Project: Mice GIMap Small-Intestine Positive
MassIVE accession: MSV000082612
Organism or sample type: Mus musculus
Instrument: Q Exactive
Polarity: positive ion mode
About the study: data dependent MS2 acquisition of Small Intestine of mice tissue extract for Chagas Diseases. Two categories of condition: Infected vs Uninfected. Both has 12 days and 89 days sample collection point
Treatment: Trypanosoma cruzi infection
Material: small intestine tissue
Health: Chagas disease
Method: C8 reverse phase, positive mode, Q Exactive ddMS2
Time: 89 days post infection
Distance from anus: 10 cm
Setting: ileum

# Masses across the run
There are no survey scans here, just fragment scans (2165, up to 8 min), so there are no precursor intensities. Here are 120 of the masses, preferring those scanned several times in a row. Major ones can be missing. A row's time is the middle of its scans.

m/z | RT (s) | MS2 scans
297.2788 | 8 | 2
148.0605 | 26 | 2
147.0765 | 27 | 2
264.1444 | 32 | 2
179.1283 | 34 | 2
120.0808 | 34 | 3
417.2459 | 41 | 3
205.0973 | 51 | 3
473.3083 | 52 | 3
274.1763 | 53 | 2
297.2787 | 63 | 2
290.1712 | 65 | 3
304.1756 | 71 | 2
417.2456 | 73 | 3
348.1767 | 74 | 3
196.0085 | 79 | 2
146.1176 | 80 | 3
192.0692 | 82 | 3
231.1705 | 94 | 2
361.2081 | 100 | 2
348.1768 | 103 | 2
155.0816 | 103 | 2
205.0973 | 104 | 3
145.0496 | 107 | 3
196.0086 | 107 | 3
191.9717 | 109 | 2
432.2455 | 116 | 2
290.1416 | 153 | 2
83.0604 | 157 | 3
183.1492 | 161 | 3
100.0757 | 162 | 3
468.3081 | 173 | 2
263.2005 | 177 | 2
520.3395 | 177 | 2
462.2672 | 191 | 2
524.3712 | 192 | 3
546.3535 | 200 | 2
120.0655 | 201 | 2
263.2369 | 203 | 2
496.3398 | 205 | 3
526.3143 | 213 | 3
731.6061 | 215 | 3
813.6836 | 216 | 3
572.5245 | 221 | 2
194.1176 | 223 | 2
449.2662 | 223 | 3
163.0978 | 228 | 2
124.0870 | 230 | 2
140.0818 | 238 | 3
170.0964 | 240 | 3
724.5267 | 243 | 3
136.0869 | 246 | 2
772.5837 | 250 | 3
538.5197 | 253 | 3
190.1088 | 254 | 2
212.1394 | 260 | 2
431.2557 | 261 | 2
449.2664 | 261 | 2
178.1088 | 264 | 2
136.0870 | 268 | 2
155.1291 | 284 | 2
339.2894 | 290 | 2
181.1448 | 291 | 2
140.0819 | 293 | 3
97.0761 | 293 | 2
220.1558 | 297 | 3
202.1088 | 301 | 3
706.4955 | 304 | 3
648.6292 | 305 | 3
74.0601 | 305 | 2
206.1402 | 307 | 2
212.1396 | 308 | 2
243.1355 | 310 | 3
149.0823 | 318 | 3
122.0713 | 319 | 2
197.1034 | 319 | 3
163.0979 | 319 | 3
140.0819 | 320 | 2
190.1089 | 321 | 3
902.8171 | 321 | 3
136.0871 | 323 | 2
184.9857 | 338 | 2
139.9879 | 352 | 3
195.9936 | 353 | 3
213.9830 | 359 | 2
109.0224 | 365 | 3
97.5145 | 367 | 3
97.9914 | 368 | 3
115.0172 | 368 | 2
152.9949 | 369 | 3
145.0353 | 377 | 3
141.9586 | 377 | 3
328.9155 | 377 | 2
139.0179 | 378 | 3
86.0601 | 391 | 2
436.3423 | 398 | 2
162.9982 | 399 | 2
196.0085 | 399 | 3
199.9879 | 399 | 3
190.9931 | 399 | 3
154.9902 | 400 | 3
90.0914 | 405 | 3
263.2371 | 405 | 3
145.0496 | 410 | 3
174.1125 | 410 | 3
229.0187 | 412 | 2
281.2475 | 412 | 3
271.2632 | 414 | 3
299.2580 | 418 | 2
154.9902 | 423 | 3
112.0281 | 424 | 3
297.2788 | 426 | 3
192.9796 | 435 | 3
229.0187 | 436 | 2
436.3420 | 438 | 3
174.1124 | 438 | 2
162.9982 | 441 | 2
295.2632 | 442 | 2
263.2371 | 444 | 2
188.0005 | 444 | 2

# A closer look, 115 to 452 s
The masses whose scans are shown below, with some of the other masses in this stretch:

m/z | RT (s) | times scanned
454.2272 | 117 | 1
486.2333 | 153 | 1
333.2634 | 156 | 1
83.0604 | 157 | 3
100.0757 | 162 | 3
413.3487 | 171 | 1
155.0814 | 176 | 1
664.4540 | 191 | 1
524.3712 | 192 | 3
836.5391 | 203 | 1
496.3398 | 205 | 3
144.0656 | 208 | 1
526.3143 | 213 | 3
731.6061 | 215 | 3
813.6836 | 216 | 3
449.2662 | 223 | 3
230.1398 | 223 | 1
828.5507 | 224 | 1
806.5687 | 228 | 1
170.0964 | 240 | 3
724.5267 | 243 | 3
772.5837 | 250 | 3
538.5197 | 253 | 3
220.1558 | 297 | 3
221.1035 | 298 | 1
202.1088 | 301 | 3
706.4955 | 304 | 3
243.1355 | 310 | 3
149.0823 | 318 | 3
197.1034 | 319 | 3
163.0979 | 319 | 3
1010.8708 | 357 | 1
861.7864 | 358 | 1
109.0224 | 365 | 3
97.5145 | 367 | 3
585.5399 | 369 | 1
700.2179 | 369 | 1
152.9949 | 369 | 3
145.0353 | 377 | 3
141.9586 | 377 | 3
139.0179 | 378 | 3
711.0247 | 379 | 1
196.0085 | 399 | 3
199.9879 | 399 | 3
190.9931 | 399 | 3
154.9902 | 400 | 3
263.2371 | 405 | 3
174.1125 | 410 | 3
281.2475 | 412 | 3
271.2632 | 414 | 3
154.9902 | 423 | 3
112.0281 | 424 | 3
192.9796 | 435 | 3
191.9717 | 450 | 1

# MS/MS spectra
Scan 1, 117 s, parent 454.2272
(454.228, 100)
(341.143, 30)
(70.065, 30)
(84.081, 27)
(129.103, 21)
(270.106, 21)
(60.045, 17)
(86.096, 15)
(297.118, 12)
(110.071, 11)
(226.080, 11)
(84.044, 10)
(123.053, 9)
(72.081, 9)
Best ion formula, uncertain: C18H33N5NaO7+. This ion alone may not settle the call. Confidence 0.75.
Fragment ions:
m/z 60.045 C2H6NO+
m/z 70.065 C4H8N+
m/z 72.081 C4H10N+
m/z 84.044 C4H6NO+
m/z 84.081 C5H10N+
m/z 86.096 C5H12N+
m/z 110.071 C5H8N3+
m/z 123.053 C4H8N2NaO+
m/z 129.103 C6H13N2O+
m/z 226.080 C7H13N3NaO4+
m/z 270.106 C9H17N3NaO5+
m/z 341.143 C12H22N4NaO6+
m/z 454.228 C18H33N5NaO7+ (precursor)

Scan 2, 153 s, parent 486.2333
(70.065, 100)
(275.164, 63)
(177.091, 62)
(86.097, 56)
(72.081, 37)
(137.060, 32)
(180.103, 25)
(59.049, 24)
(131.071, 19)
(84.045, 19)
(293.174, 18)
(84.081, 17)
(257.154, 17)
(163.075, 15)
Best ion formula, uncertain: C23H36NO10+. Confidence 0.76.
Fragment ions:
m/z 59.049 C3H7O+
m/z 70.065 C4H8N+
m/z 72.081 C4H10N+
m/z 84.045 C4H6NO+
m/z 84.081 C5H10N+
m/z 86.097 C5H12N+
m/z 131.071 C6H11O3+
m/z 137.060 C8H9O2+
m/z 163.075 C10H11O2+
m/z 177.091 C11H13O2+
m/z 180.103 C10H14NO2+
m/z 257.154 C17H21O2+
m/z 275.164 C17H23O3+
m/z 293.174 C17H25O4+

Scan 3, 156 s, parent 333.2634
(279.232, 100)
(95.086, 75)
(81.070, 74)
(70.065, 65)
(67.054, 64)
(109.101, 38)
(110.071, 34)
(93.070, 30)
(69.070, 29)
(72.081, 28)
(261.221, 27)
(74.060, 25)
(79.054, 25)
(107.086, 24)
Losses from the precursor: 3 H2O to 279.232. Low-mass fragments fit 110.071 C5H8N3+, 109.101 C8H13+, 107.086 C8H11+, 95.086 C7H11+, 93.070 C7H9+, 81.070 C6H9+, 79.054 C6H7+, 74.060 C3H8NO+, 72.081 C4H10N+, 70.065 C4H8N+, 69.070 C5H9+, 67.054 C5H7+. Possible markers: 110.071 (histidine immonium), 70.065 (proline immonium). No confident formula. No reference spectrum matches.

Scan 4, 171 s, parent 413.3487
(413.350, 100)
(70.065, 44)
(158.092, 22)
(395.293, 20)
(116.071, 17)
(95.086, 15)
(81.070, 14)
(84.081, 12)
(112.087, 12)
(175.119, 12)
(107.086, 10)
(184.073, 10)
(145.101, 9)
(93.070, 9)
Likely C16:0 N-Acyl Arginine, CCCCCCCCCCCCCCCC(=O)NC(CCCN=C(N)N)C(=O)O or a close isomer (C22H44N4O3, [M+H]+). Confidence 0.76. Likely class: Carboxylic acids and derivatives.
Possible structures for C22H44N4O3 [M+H]+ (probability):
34% C16:0 N-Acyl Arginine, CCCCCCCCCCCCCCCC(=O)NC(CCCN=C(N)N)C(=O)O
66% none of these
Fragment ions:
m/z 70.065 C4H8N+
m/z 81.070 C6H9+
m/z 84.081 C5H10N+
m/z 93.070 C7H9+
m/z 95.086 C7H11+
m/z 107.086 C8H11+
m/z 112.087 C5H10N3+
m/z 116.071 C5H10NO2+
m/z 145.101 C11H13+
m/z 158.092 C6H12N3O2+
m/z 175.119 C6H15N4O2+
m/z 413.350 C22H45N4O3+ (precursor)

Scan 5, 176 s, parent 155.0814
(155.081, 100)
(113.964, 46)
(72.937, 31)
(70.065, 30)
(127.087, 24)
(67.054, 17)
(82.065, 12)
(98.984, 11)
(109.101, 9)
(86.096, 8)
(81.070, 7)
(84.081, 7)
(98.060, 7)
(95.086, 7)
The ion is C7H11N2O2+. Confidence 0.98.
Fragment ions:
m/z 67.054 C5H7+ loss of C2H4N2O2
m/z 70.065 C4H8N+ loss of C3H3NO2
m/z 81.070 C6H9+ loss of CH2N2O2
m/z 82.065 C5H8N+ loss of C2H3NO2
m/z 84.081 C5H10N+ loss of C2HNO2
m/z 98.060 C5H8NO+ loss of C2H3NO
m/z 127.087 C6H11N2O+ loss of CO
m/z 155.081 C7H11N2O2+ (precursor)

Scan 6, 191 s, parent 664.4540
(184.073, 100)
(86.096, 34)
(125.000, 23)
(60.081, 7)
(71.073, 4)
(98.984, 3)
Probably PC 26:1;O, C34H66NO9P, as [M+H]+. Confidence 0.78.
Fragment ions:
m/z 60.081 C3H10N+
m/z 86.096 C5H12N+
m/z 125.000 C2H6O4P+
m/z 184.073 C5H15NO4P+

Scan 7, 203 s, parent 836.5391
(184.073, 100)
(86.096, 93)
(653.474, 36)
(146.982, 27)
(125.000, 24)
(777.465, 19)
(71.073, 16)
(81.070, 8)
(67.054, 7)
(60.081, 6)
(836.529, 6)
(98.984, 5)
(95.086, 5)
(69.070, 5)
Best ion formula, uncertain: C44H80NNaO10P+. Confidence 0.80. Likely class: Glycerophospholipids. This scan alone may not settle the call.
Fragment ions:
m/z 60.081 C3H10N+
m/z 67.054 C5H7+
m/z 69.070 C5H9+
m/z 81.070 C6H9+
m/z 86.096 C5H12N+
m/z 95.086 C7H11+
m/z 146.982 C2H5NaO4P+
m/z 777.465 C41H71NaO10P+ loss of C3H9N

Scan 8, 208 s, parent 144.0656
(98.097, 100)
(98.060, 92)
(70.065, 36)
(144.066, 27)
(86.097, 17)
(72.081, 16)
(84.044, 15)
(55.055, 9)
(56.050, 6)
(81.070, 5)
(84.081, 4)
The ion is C6H10NO3+. Confidence 0.95.
Fragment ions:
m/z 55.055 C4H7+ loss of C2H3NO3
m/z 56.050 C3H6N+ loss of C3H4O3
m/z 70.065 C4H8N+ loss of C2H2O3
m/z 72.081 C4H10N+ loss of C2O3
m/z 84.044 C4H6NO+ loss of C2H4O2
m/z 98.060 C5H8NO+ loss of CH2O2
m/z 144.066 C6H10NO3+ (precursor)

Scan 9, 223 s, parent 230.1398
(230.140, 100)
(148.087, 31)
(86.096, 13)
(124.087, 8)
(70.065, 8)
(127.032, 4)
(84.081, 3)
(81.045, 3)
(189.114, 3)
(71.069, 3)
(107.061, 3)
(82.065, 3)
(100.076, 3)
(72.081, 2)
Likely formula C12H15N5 ([M+H]+, ion C12H16N5+). Confidence 0.89.
Fragment ions:
m/z 70.065 C4H8N+
m/z 72.081 C4H10N+
m/z 81.045 C4H5N2+
m/z 82.065 C5H8N+
m/z 84.081 C5H10N+
m/z 86.096 C5H12N+
m/z 107.061 C6H7N2+
m/z 124.087 C6H10N3+
m/z 148.087 C8H10N3+ loss of C4H6N2
m/z 189.114 C10H13N4+ loss of C2H3N
m/z 230.140 C12H16N5+ (precursor)

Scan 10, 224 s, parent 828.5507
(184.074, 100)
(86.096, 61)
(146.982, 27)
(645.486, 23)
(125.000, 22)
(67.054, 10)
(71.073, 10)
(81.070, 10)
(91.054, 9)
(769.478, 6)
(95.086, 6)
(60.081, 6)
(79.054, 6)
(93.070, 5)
Best ion formula, uncertain: C46H80NNaO8P+. Confidence 0.85. Likely class: Glycerophospholipids.
Fragment ions:
m/z 60.081 C3H10N+
m/z 67.054 C5H7+
m/z 79.054 C6H7+
m/z 81.070 C6H9+
m/z 86.096 C5H12N+
m/z 91.054 C7H7+
m/z 93.070 C7H9+
m/z 95.086 C7H11+
m/z 146.982 C2H5NaO4P+
m/z 769.478 C43H71NaO8P+ loss of C3H9N

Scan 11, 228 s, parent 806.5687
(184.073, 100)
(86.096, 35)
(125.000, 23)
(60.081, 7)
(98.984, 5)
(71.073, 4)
[M+H]+ of PC 38:6, C46H80NO8P (rule-based lipid annotation).
Fragment ions:
m/z 60.081 C3H10N+
m/z 86.096 C5H12N+
m/z 98.984 H4O4P+
m/z 125.000 C2H6O4P+
m/z 184.073 C5H15NO4P+

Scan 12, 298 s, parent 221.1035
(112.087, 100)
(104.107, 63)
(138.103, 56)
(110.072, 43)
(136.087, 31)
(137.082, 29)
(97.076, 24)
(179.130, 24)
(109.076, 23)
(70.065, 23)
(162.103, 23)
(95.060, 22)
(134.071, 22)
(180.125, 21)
Low-mass fragments fit 162.103 C9H12N3+, 138.103 C7H12N3+, 137.082 C6H9N4+, 136.087 C7H10N3+, 134.071 C7H8N3+, 112.087 C5H10N3+, 110.072 C5H8N3+, 109.076 C6H9N2+, 104.107 C5H14NO+, 97.076 C5H9N2+, 95.060 C5H7N2+, 70.065 C4H8N+. Possible markers: 110.072 (histidine immonium), 104.107 (choline), 70.065 (proline immonium). No confident formula. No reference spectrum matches.

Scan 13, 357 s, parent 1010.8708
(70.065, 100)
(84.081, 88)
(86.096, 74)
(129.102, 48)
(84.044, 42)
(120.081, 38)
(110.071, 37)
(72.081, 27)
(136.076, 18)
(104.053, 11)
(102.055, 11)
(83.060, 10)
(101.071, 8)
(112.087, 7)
Low-mass fragments fit 136.076 C8H10NO+, 129.102 C6H13N2O+, 120.081 C8H10N+, 112.087 C5H10N3+, 110.071 C5H8N3+, 102.055 C4H8NO2+, 101.071 C4H9N2O+, 86.096 C5H12N+, 84.081 C5H10N+, 84.044 C4H6NO+, 83.060 C4H7N2+, 72.081 C4H10N+, 70.065 C4H8N+. Possible markers: 136.076 (tyrosine immonium), 120.081 (phenylalanine immonium), 110.071 (histidine immonium). No confident formula. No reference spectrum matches.

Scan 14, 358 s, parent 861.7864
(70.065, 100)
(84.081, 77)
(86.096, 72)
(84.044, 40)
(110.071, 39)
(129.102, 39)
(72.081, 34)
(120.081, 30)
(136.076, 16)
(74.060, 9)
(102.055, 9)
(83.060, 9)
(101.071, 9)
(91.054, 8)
Low-mass fragments fit 136.076 C8H10NO+, 129.102 C6H13N2O+, 120.081 C8H10N+, 110.071 C5H8N3+, 102.055 C4H8NO2+, 101.071 C4H9N2O+, 91.054 C7H7+, 86.096 C5H12N+, 84.081 C5H10N+, 84.044 C4H6NO+, 83.060 C4H7N2+, 74.060 C3H8NO+, 72.081 C4H10N+, 70.065 C4H8N+. Possible markers: 136.076 (tyrosine immonium), 120.081 (phenylalanine immonium), 110.071 (histidine immonium). No confident formula. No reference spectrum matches.

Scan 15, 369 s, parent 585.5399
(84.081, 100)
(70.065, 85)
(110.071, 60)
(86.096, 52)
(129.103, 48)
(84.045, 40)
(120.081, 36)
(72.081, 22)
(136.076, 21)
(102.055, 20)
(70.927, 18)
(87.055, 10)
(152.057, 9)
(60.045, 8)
Low-mass fragments fit 136.076 C8H10NO+, 129.103 C6H13N2O+, 120.081 C8H10N+, 110.071 C5H8N3+, 102.055 C4H8NO2+, 87.055 C3H7N2O+, 86.096 C5H12N+, 84.081 C5H10N+, 84.045 C4H6NO+, 72.081 C4H10N+, 70.065 C4H8N+, 60.045 C2H6NO+. Possible markers: 136.076 (tyrosine immonium), 120.081 (phenylalanine immonium), 110.071 (histidine immonium). No confident formula. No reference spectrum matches.

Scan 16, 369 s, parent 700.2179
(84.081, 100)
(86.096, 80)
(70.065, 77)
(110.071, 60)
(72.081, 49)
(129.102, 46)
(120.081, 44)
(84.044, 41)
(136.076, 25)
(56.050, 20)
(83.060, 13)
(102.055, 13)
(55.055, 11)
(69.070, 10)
Low-mass fragments fit 136.076 C8H10NO+, 129.102 C6H13N2O+, 120.081 C8H10N+, 110.071 C5H8N3+, 102.055 C4H8NO2+, 86.096 C5H12N+, 84.081 C5H10N+, 84.044 C4H6NO+, 83.060 C4H7N2+, 72.081 C4H10N+, 70.065 C4H8N+, 69.070 C5H9+, 56.050 C3H6N+, 55.055 C4H7+. Possible markers: 136.076 (tyrosine immonium), 120.081 (phenylalanine immonium), 110.071 (histidine immonium). Candidate ion formulas, none certain: C29H38N3O17+ 0.10. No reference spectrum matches.

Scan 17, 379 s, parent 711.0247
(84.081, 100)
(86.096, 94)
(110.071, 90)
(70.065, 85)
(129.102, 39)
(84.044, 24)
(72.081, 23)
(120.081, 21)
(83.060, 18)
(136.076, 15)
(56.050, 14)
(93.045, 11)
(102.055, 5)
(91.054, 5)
Low-mass fragments fit 136.076 C8H10NO+, 129.102 C6H13N2O+, 120.081 C8H10N+, 110.071 C5H8N3+, 93.045 C5H5N2+, 86.096 C5H12N+, 84.081 C5H10N+, 84.044 C4H6NO+, 83.060 C4H7N2+, 72.081 C4H10N+, 70.065 C4H8N+, 56.050 C3H6N+. Possible markers: 136.076 (tyrosine immonium), 120.081 (phenylalanine immonium), 110.071 (histidine immonium). No confident formula. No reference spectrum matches.

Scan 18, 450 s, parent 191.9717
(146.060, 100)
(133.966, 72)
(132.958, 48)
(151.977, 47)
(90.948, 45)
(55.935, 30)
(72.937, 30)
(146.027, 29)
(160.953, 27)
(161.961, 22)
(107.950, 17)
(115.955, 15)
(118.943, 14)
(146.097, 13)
Likely inorganic or metal-containing ion. Confidence 0.80.

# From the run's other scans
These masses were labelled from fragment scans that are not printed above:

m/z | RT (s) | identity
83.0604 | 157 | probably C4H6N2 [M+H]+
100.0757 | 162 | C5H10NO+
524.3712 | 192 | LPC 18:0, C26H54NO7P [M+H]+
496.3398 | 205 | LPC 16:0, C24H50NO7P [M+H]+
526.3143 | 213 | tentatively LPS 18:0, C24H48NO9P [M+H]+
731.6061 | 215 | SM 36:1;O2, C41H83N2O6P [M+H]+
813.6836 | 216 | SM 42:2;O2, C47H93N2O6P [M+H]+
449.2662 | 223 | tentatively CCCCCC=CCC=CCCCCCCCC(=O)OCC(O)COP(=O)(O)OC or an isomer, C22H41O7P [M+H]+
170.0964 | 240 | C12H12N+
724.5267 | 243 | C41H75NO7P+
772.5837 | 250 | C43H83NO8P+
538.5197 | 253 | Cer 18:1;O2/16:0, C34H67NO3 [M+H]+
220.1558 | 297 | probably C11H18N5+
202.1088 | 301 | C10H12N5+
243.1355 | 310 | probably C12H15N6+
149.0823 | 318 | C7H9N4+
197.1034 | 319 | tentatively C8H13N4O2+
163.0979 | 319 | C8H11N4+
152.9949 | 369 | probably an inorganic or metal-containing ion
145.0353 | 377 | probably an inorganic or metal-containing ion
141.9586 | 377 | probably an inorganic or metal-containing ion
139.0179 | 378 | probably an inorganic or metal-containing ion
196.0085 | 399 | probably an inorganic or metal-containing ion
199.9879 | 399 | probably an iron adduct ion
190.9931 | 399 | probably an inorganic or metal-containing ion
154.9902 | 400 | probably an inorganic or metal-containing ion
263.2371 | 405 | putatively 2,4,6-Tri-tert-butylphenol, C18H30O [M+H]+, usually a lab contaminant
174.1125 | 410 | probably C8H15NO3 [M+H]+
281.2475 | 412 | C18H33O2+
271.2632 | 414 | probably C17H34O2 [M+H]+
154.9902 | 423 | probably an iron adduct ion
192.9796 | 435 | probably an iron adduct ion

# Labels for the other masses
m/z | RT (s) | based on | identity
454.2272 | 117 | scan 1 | tentatively C18H33N5NaO7+
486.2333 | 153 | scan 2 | tentatively C23H36NO10+
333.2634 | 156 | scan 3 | unassigned
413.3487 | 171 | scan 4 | likely C16:0 N-Acyl Arginine or an isomer, C22H44N4O3 [M+H]+
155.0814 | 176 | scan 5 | C7H11N2O2+
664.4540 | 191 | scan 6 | likely PC 26:1;O, C34H66NO9P [M+H]+
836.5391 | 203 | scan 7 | tentatively C44H80NNaO10P+
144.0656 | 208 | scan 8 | C6H10NO3+
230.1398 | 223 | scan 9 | probably C12H15N5 [M+H]+
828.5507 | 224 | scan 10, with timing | probably [M+Na]+ of the molecule that gives 806.5687 (PC 38:6)
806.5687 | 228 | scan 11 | PC 38:6, C46H80NO8P [M+H]+
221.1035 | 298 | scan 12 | unassigned
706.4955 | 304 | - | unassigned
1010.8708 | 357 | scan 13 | unassigned
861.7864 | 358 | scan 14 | unassigned
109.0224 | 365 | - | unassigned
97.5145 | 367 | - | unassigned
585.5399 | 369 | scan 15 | unassigned
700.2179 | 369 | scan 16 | unassigned
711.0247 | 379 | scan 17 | unassigned
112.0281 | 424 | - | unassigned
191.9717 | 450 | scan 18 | probably an inorganic or metal-containing ion

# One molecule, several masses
- At 228 s, 2 masses probably come from one molecule, PC 38:6 (C46H80NO8P): 806.5687 [M+H]+ and 828.5507 [M+Na]+.